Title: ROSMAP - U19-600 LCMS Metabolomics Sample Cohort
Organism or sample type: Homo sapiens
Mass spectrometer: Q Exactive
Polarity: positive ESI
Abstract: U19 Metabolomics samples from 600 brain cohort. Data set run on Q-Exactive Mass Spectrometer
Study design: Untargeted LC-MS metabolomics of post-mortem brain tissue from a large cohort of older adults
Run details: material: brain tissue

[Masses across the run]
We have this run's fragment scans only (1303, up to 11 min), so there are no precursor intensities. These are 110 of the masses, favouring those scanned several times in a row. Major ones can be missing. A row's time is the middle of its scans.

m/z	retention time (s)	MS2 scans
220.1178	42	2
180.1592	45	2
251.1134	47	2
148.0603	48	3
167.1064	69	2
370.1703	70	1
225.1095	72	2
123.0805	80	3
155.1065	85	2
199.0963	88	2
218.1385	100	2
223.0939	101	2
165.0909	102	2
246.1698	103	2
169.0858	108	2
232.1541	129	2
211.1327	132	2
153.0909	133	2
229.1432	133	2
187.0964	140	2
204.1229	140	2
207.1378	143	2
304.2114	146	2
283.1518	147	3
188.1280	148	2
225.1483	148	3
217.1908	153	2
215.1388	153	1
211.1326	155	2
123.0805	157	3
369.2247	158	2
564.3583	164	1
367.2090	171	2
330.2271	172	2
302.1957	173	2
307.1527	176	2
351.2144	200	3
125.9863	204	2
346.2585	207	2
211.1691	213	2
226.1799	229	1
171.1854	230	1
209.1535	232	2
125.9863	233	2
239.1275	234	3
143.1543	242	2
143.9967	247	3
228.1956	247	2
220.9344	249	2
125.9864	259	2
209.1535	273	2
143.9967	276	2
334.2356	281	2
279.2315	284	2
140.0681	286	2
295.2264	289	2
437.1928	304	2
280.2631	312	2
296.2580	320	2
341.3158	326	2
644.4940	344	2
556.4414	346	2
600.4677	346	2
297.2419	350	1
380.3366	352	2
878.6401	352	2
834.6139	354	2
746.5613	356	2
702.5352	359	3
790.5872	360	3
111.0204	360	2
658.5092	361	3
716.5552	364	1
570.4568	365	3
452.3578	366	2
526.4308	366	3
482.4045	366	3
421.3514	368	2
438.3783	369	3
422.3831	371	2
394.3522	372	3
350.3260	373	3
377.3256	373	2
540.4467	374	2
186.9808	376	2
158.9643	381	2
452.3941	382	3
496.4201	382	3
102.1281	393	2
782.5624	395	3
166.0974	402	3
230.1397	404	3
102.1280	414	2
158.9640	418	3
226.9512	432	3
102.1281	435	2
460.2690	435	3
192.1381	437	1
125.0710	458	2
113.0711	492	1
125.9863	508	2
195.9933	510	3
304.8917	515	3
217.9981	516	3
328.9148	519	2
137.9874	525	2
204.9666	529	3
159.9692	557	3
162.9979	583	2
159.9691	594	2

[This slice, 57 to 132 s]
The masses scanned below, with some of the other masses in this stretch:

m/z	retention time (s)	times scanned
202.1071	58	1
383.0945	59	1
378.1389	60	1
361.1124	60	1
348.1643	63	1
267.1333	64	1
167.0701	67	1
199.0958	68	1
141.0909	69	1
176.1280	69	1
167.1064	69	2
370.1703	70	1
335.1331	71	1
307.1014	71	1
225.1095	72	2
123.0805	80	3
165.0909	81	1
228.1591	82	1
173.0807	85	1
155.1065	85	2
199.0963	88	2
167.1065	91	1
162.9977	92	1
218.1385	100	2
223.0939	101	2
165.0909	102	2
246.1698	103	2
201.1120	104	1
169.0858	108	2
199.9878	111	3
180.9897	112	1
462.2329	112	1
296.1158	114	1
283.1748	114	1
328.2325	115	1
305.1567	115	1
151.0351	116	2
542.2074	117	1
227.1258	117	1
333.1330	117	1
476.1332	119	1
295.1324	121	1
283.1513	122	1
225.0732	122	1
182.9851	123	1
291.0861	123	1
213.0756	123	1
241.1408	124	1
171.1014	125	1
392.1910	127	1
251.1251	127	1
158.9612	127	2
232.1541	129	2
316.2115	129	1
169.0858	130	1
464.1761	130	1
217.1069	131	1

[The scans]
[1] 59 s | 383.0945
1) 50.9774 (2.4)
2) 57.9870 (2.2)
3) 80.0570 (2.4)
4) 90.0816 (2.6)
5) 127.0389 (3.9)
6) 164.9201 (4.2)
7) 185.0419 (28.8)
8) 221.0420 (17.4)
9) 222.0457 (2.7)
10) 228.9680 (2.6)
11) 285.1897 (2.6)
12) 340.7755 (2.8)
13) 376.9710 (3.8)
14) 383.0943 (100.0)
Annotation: Likely formula C15H20O10 ([M+Na]+, ion C15H20NaO10+). Estimated probability 0.96.
Peaks:
127.0389: C6H7O3+
185.0419: C6H10NaO5+
221.0420: C9H10NaO5+
383.0943: precursor

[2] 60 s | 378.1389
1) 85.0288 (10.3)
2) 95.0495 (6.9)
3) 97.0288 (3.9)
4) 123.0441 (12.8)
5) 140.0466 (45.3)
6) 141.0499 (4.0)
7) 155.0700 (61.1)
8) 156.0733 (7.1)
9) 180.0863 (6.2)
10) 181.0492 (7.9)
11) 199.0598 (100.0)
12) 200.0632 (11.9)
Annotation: Comes out with scan 1, and together they fit one molecule, C15H20O10, as [M+Na]+ there and [M+NH4]+ here. Glucosyringic acid, COc1cc(C(=O)O)cc(OC)c1OC1OC(CO)C(O)C(O)C1O or a close isomer (C15H20O10, [M+NH4]+). Estimated probability 0.94.
Peaks:
85.0288: C4H5O2+
95.0495: C6H7O+
123.0441: C7H7O2+
140.0466: C7H8O3+•
155.0700: C8H11O3+
180.0863: C6H14NO5+
181.0492: C9H9O4+
199.0598: C9H11O5+
Ranked candidates for C15H20O10 [M+NH4]+:
0.40 Glucosyringic acid, COc1cc(C(=O)O)cc(OC)c1OC1OC(CO)C(O)C(O)C1O
0.12 Benzoic acid + 1O, 2MeO, O-Hex, COc1cc(C(=O)OC2OC(CO)C(O)C(O)C2O)cc(OC)c1O
0.48 other

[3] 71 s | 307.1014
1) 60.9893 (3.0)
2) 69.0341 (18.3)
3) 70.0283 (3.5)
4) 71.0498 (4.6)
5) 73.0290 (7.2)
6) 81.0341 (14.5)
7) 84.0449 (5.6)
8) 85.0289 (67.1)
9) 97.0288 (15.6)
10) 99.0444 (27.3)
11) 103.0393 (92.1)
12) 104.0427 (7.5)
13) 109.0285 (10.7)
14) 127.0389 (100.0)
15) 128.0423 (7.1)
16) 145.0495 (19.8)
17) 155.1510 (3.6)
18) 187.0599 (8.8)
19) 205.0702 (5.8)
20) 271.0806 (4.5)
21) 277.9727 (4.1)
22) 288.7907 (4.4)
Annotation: The ion is C12H19O9+. Estimated probability 1.00.
Peaks:
69.0341: C4H5O+
71.0498: C4H7O+
73.0290: C3H5O2+
81.0341: C5H5O+
85.0289: C4H5O2+
97.0288: C5H5O2+
99.0444: C5H7O2+
103.0393: C4H7O3+
109.0285: C6H5O2+
127.0389: C6H7O3+
145.0495: C6H9O4+
187.0599: C8H11O5+
205.0702: C8H13O6+
271.0806: C12H15O7+ (2 H2O lost)

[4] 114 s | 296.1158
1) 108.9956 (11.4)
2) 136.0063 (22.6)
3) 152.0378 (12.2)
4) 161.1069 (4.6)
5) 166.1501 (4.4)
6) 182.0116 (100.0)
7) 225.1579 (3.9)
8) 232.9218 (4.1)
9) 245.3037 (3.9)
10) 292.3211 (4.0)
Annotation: Likely formula C11H21NO6S ([M+H]+, ion C11H22NO6S+). Estimated probability 0.88. Likely class: Carboxylic acids and derivatives.
Peaks:
108.9956: C2H5O3S+
136.0063: C3H6NO3S+
152.0378: C4H10NO3S+
182.0116: C4H8NO5S+
Ranked candidates for C11H21NO6S [M+H]+:
0.19 CCCCCC(=O)CC(NCCS(=O)(=O)O)C(=O)O (in silico)
0.81 other

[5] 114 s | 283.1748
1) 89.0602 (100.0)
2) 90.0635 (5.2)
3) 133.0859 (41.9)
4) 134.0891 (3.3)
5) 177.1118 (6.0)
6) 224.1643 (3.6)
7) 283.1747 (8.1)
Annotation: [M+H]+ of Hexaethylene glycol (C12H26O7); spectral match. C(COCCOCCOCCOCCO)OCCO.
Peaks:
89.0602: C4H9O2+ (piece *CCOCCO)
133.0859: C6H13O3+ (piece *CCOCCOCCO)
177.1118: C8H17O4+ (piece *CCOCCOCCOCCO)
283.1747: precursor

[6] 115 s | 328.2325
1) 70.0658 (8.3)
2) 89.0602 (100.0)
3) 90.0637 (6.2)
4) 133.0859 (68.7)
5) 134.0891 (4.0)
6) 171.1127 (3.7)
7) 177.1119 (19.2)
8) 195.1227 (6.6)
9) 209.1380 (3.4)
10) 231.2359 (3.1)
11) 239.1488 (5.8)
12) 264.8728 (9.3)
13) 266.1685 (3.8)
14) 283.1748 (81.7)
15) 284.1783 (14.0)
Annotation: Tentatively CCOCCOCCOCCOCCOCCOCCO (C14H30O7, [M+NH4]+). Estimated probability 0.61.
Peaks:
89.0602: C4H9O2+
133.0859: C6H13O3+
177.1119: C8H17O4+
195.1227: C8H19O5+
239.1488: C10H23O6+ (C4H11NO lost)
283.1748: C12H27O7+ (C2H7N lost)
Ranked candidates for C14H30O7 [M+NH4]+:
0.61 CCOCCOCCOCCOCCOCCOCCO
0.39 other

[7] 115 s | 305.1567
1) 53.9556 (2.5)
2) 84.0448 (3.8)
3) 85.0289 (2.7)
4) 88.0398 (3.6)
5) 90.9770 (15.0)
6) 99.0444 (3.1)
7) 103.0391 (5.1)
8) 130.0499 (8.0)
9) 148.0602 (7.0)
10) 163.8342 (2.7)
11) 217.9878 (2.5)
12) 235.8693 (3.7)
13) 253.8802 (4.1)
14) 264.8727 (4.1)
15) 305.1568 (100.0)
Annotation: Elutes with scan 5, and together they fit one molecule, C12H26O7, as [M+H]+ there and [M+Na]+ here. Without that clue: Fragments with one fitting formula: 130.0499 C5H8NO3+, 103.0391 C4H7O3+, 99.0444 C5H7O2+, 88.0398 C3H6NO2+, 85.0289 C4H5O2+, 84.0448 C4H6NO+. Formula: undetermined. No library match.

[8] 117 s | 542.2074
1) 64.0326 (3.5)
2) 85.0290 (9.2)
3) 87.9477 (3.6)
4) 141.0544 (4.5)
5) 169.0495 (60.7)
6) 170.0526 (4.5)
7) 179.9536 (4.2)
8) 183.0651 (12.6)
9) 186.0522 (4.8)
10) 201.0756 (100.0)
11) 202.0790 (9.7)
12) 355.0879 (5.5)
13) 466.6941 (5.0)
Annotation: Likely formula C21H32O15 ([M+NH4]+, ion C21H36NO15+). Estimated probability 0.98.
Peaks:
85.0290: C4H5O2+
141.0544: C7H9O3+
169.0495: C8H9O4+
183.0651: C9H11O4+
201.0756: C9H13O5+
355.0879: C12H19O12+
Ranked candidates for C21H32O15 [M+NH4]+:
0.13 COc1cc(OC2OC(CO)C(O)C(O)C2O)c(OC)c(OC)c1OC1OC(CO)C(O)C(O)C1O (in silico)
0.03 COc1cc(OC)c(OC2OC(CO)C(O)C(O)C2O)c(OC)c1OC1OC(CO)C(O)C(O)C1O (in silico)
0.84 other

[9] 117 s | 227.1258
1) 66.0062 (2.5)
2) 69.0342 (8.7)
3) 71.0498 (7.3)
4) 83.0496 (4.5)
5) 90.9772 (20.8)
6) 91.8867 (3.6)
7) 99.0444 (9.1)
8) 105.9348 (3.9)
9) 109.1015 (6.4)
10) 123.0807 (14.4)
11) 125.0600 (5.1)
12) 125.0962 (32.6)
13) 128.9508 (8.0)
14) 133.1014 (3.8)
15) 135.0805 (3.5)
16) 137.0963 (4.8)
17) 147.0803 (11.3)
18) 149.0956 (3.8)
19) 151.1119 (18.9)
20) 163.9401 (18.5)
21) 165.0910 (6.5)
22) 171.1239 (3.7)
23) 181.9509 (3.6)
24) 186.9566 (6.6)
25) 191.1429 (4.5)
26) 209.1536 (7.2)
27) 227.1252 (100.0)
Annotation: Fragments with one fitting formula: 171.1239 C7H15N4O+. Formula: undetermined. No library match.

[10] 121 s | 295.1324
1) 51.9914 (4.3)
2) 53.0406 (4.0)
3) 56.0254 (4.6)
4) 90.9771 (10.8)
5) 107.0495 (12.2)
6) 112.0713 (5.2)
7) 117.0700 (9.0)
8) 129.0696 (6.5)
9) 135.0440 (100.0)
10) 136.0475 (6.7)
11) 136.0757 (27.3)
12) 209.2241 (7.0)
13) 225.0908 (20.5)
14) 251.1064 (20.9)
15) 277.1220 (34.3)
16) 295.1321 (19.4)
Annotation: The ion is C19H19O3+. Estimated probability 1.00.
Peaks:
107.0495: C7H7O+
117.0700: C9H9+
129.0696: C10H9+
135.0440: C8H7O2+
225.0908: C15H13O2+ (C4H6O lost)
251.1064: C17H15O2+ (C2H4O lost)
277.1220: C19H17O2+ (H2O lost)
295.1321: precursor

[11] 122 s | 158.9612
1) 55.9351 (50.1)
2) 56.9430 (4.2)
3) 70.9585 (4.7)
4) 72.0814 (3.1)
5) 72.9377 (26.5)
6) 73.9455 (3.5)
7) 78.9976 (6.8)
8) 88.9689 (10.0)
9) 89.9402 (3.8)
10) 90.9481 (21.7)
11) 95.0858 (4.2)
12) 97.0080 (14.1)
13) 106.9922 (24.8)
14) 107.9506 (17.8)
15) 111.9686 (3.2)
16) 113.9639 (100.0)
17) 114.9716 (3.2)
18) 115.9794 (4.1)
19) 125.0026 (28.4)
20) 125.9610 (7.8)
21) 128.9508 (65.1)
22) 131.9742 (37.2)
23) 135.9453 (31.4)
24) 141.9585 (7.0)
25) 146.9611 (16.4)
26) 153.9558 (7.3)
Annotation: Reads as inorganic or metal-containing ion. Estimated probability 0.80.

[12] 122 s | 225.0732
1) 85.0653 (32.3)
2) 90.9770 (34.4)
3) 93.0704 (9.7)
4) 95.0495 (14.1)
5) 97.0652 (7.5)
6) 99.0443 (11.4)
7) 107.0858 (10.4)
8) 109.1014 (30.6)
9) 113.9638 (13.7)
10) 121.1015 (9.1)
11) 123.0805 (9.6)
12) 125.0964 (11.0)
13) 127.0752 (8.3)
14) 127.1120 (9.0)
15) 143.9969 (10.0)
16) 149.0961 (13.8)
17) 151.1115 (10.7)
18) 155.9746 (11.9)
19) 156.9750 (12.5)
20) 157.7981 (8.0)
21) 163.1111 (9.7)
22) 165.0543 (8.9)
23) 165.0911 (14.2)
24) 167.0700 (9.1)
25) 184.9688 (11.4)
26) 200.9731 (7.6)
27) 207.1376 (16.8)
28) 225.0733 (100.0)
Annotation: Ion formula probably C9H14NaO5+. This scan alone may not settle the call.

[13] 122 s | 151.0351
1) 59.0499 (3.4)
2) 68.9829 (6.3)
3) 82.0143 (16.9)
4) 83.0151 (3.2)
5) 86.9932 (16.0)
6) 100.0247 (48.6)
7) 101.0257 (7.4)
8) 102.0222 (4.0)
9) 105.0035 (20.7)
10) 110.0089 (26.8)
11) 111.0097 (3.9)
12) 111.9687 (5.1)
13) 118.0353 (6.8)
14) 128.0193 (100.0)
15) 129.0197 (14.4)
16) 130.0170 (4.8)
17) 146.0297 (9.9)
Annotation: Reads as magnesium adduct ion (MgC5H7N2O2+). Estimated probability 0.79.

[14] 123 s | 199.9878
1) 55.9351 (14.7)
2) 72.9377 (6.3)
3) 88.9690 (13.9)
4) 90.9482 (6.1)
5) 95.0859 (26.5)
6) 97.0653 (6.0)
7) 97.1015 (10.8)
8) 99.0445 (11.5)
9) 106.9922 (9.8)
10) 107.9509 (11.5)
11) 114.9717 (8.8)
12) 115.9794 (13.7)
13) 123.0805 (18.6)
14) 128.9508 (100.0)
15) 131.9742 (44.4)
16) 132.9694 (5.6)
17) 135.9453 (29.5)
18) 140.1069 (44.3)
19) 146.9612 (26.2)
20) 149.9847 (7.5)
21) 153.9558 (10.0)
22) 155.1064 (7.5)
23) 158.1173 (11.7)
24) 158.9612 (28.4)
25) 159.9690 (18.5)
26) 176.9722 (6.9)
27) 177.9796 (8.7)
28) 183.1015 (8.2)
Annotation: Reads as inorganic or metal-containing ion. Estimated probability 0.80.

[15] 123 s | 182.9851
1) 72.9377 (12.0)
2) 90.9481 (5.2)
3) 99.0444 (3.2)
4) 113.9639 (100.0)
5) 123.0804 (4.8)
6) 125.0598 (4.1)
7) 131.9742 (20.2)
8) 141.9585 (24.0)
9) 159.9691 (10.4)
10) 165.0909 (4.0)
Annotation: Reads as inorganic or metal-containing ion. Estimated probability 0.80.

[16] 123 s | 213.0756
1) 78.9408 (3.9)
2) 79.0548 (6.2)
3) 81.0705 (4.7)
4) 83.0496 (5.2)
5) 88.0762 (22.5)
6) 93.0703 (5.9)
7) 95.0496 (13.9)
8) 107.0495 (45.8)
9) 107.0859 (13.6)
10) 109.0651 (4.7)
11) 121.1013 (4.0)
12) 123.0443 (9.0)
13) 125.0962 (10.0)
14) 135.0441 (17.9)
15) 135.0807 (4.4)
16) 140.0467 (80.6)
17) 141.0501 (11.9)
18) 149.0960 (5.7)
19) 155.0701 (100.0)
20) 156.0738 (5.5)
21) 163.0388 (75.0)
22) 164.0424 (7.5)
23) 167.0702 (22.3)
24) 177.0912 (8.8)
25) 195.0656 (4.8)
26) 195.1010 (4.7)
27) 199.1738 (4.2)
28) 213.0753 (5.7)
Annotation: Likely Danielone, COc1cc(C(=O)CO)cc(OC)c1O (C10H12O5, [M+H]+). Estimated probability 0.73. Likely class: Organooxygen compounds.
Peaks:
79.0548: C6H7+
81.0705: C6H9+
83.0496: C5H7O+
93.0703: C7H9+
95.0496: C6H7O+
107.0495: C7H7O+
107.0859: C8H11+
109.0651: C7H9O+
123.0443: C7H7O2+ (C3H6O3 lost)
125.0962: C8H13O+ (C2O4 lost)
135.0441: C8H7O2+ methylenedioxybenzyl or methoxybenzoyl
135.0807: C9H11O+ (CH2O4 lost)
140.0467: C7H8O3+•
155.0701: C8H11O3+ (piece *c1cc(OC)c(O)c(OC)c1)
163.0388: C9H7O3+
167.0702: C9H11O3+ (CH2O2 lost)
195.0656: C10H11O4+ (H2O lost)
213.0753: precursor
Ranked candidates for C10H12O5 [M+H]+:
0.73 Danielone, COc1cc(C(=O)CO)cc(OC)c1O
0.27 other

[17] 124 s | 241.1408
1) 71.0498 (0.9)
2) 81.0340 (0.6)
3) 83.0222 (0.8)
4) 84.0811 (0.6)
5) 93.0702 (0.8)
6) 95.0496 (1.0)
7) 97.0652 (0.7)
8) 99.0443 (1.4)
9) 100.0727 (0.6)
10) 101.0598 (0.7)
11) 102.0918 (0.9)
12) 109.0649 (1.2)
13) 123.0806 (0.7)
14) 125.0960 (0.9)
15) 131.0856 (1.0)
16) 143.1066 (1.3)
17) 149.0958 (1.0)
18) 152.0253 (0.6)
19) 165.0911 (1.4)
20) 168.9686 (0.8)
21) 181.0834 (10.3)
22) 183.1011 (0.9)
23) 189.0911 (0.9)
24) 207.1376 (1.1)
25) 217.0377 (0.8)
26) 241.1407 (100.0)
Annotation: Ion formula probably C11H22NaO4+. This scan alone may not settle the call. Estimated probability 0.80.
Peaks:
71.0498: C4H7O+
81.0340: C5H5O+
93.0702: C7H9+
95.0496: C6H7O+
97.0652: C6H9O+
99.0443: C5H7O2+
101.0598: C5H9O2+
109.0649: C7H9O+
123.0806: C8H11O+
125.0960: C8H13O+
131.0856: C10H11+
143.1066: C8H15O2+ (C3H7NaO2 lost)
149.0958: C10H13O+
181.0834: C8H14NaO3+ (C3H8O lost)
241.1407: precursor

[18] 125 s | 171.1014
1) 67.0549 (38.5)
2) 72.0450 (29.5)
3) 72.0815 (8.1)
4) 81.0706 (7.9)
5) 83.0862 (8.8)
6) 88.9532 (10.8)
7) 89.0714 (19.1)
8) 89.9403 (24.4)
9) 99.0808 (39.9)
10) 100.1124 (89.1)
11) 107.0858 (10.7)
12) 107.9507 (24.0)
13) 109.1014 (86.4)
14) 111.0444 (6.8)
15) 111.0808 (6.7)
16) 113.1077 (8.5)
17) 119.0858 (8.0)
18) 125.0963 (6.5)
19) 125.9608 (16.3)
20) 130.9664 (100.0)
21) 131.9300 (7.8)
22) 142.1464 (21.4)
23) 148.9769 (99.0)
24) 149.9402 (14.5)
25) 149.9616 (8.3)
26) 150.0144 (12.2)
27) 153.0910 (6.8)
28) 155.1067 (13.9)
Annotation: Likely formula C9H14O3 ([M+H]+, ion C9H15O3+). Much of the strong signal is not assigned to this ion.

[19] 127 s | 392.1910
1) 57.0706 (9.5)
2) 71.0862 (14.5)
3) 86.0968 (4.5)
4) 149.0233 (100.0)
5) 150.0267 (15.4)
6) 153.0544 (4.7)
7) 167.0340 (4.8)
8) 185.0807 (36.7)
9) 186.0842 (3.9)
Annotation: Ion formula probably C17H30NO9+. Estimated probability 0.60.
Peaks:
57.0706: C4H9+
71.0862: C5H11+
149.0233: C8H5O3+
153.0544: C8H9O3+
167.0340: C8H7O4+
185.0807: C9H13O4+

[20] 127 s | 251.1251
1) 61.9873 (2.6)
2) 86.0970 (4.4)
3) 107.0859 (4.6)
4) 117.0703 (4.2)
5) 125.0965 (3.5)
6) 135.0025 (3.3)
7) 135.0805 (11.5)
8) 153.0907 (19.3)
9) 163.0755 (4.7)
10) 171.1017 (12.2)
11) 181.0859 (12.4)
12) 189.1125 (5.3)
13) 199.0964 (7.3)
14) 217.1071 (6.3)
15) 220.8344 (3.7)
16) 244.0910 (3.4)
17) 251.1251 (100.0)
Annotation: Fragments with one fitting formula: 171.1017 C9H15O3+, 125.0965 C8H13O+, 107.0859 C8H11+. Formula: undetermined. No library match.

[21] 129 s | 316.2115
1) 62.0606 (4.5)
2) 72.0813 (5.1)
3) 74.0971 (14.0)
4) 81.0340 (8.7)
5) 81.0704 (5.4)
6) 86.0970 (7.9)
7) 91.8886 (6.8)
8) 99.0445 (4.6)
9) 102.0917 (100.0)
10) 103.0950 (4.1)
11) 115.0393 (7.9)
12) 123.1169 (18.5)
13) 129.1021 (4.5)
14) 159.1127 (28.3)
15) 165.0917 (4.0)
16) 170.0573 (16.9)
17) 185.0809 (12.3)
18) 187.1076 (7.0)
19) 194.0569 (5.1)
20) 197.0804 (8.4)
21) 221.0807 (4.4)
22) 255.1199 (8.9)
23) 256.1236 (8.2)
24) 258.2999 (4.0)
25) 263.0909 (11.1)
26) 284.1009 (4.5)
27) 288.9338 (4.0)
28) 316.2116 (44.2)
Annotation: Ion formula probably C16H30NO5+. Estimated probability 0.57.
Peaks:
62.0606: C2H8NO+
72.0813: C4H10N+
74.0971: C4H12N+
81.0340: C5H5O+
81.0704: C6H9+
86.0970: C5H12N+
99.0445: C5H7O2+
102.0917: C5H12NO+
115.0393: C5H7O3+
123.1169: C9H15+
165.0917: C10H13O2+
170.0573: C8H10O4+•
185.0809: C9H13O4+
316.2116: precursor
Ranked candidates for C16H29NO5 [M+H]+:
0.14 COC(=O)CCC(=O)OCCN1C(C)(C)CC(O)CC1(C)C
0.86 other

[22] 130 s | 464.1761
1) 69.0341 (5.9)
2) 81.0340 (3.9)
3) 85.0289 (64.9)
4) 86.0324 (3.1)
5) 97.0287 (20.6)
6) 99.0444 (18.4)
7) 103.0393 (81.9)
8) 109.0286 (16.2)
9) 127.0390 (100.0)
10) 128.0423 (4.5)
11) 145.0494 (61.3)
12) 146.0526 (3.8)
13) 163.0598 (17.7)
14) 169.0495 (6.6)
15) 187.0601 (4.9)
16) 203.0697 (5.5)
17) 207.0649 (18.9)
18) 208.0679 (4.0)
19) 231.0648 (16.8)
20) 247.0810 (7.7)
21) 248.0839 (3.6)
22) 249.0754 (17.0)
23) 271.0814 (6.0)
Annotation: Tentatively COc1cc(OC2OC(COC(=O)CC(C)(O)CC(=O)O)C(O)C(O)C2O)ccc1O or a related isomer (C19H26O12, [M+NH4]+). Estimated probability 0.51.
Peaks:
69.0341: C4H5O+
85.0289: C4H5O2+
97.0287: C5H5O2+
99.0444: C5H7O2+
103.0393: C4H7O3+
109.0286: C6H5O2+
127.0390: C6H7O3+
145.0494: C6H9O4+
163.0598: C6H11O5+
169.0495: C8H9O4+
187.0601: C8H11O5+
203.0697: C12H11O3+
207.0649: C11H11O4+
231.0648: C13H11O4+
247.0810: C10H15O7+
249.0754: C13H13O5+
271.0814: C12H15O7+
Ranked candidates for C19H26O12 [M+NH4]+:
0.28 COc1cc(OC2OC(COC(=O)CC(C)(O)CC(=O)O)C(O)C(O)C2O)ccc1O
0.72 other

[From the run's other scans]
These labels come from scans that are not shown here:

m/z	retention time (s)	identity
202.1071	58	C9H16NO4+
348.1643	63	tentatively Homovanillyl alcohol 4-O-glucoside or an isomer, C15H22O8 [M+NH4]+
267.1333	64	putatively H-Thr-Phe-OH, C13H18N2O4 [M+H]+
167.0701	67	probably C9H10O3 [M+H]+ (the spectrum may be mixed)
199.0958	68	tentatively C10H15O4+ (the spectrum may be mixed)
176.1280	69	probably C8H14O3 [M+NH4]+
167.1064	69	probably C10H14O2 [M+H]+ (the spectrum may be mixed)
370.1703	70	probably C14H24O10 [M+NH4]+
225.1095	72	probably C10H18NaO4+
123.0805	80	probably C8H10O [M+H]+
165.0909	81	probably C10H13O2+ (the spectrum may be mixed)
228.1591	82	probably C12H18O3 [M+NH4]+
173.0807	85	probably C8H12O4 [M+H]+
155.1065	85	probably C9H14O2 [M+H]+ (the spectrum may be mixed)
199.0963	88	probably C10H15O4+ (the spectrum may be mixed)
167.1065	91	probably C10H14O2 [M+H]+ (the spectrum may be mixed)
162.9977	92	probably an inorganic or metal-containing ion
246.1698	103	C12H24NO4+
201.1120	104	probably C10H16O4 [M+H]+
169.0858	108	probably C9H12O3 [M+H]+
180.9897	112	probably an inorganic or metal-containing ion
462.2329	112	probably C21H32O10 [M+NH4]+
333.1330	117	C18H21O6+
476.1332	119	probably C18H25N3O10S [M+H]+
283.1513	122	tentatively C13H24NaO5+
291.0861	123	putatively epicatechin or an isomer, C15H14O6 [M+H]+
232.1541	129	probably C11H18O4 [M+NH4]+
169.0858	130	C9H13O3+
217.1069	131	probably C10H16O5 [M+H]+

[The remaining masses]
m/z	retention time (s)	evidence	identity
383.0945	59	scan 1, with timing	probably [M+Na]+ of the molecule that gives 378.1389 (Glucosyringic acid or an isomer)
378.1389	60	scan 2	Glucosyringic acid or an isomer, C15H20O10 [M+NH4]+
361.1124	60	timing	probably [M+H]+ of the molecule that gives 378.1389 (Glucosyringic acid or an isomer)
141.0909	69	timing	probably [M+H-H2O]+ of the molecule that gives 176.1280 (C8H14O3)
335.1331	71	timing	probably [M+H-H2O]+ of the molecule that gives 370.1703 (C14H24O10)
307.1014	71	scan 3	C12H19O9+
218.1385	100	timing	probably [M+NH4]+ of the molecule that gives 201.1120 (C10H16O4)
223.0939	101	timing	probably [M+Na]+ of the molecule that gives 201.1120 (C10H16O4)
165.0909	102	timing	probably [M+H-2H2O]+ of the molecule that gives 201.1120 (C10H16O4)
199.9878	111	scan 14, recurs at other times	probably an inorganic or metal-containing ion (perhaps background, or a peak's tail)
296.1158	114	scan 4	probably C11H21NO6S [M+H]+
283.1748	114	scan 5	putatively Hexaethylene glycol, C12H26O7 [M+H]+, usually a lab contaminant
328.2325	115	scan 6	tentatively CCOCCOCCOCCOCCOCCOCCO, C14H30O7 [M+NH4]+, usually a lab contaminant
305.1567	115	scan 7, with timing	probably [M+Na]+ of the molecule that gives 283.1748 (putatively Hexaethylene glycol), usually a lab contaminant
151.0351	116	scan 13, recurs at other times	probably a magnesium adduct ion (perhaps background, or a peak's tail)
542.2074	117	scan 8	probably C21H32O15 [M+NH4]+
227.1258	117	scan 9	unassigned
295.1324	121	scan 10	C19H19O3+
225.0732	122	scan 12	tentatively C9H14NaO5+
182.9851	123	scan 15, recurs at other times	probably an inorganic or metal-containing ion (perhaps background, or a peak's tail)
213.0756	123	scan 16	likely Danielone, C10H12O5 [M+H]+
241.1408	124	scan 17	tentatively C11H22NaO4+
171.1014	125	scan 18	probably C9H14O3 [M+H]+ (the spectrum may be mixed)
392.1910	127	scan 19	tentatively C17H30NO9+
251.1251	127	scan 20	unassigned
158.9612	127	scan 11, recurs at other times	probably an inorganic or metal-containing ion (perhaps background, or a peak's tail)
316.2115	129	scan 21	tentatively C16H30NO5+
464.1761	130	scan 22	tentatively COc1cc(OC2OC(COC(=O)CC(C)(O)CC(=O)O)C(O)C(O)C2O)ccc1O or an isomer, C19H26O12 [M+NH4]+

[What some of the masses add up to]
- At 60 s, 3 masses probably come from one molecule, Glucosyringic acid or an isomer (C15H20O10): 378.1389 [M+NH4]+, 361.1124 [M+H]+ and 383.0945 [M+Na]+.
- At 69 s, 2 masses probably come from one molecule, C8H14O3: 176.1280 [M+NH4]+ and 141.0909 [M+H-H2O]+.
- At 70 s, 2 masses probably come from one molecule, C14H24O10: 370.1703 [M+NH4]+ and 335.1331 [M+H-H2O]+.
- At 104 s, 4 masses probably come from one molecule, C10H16O4: 201.1120 [M+H]+, 223.0939 [M+Na]+, 218.1385 [M+NH4]+ and 165.0909 [M+H-2H2O]+.
- At 114 s, 2 masses probably come from one molecule, putatively Hexaethylene glycol (C12H26O7), usually a lab contaminant: 283.1748 [M+H]+ and 305.1567 [M+Na]+.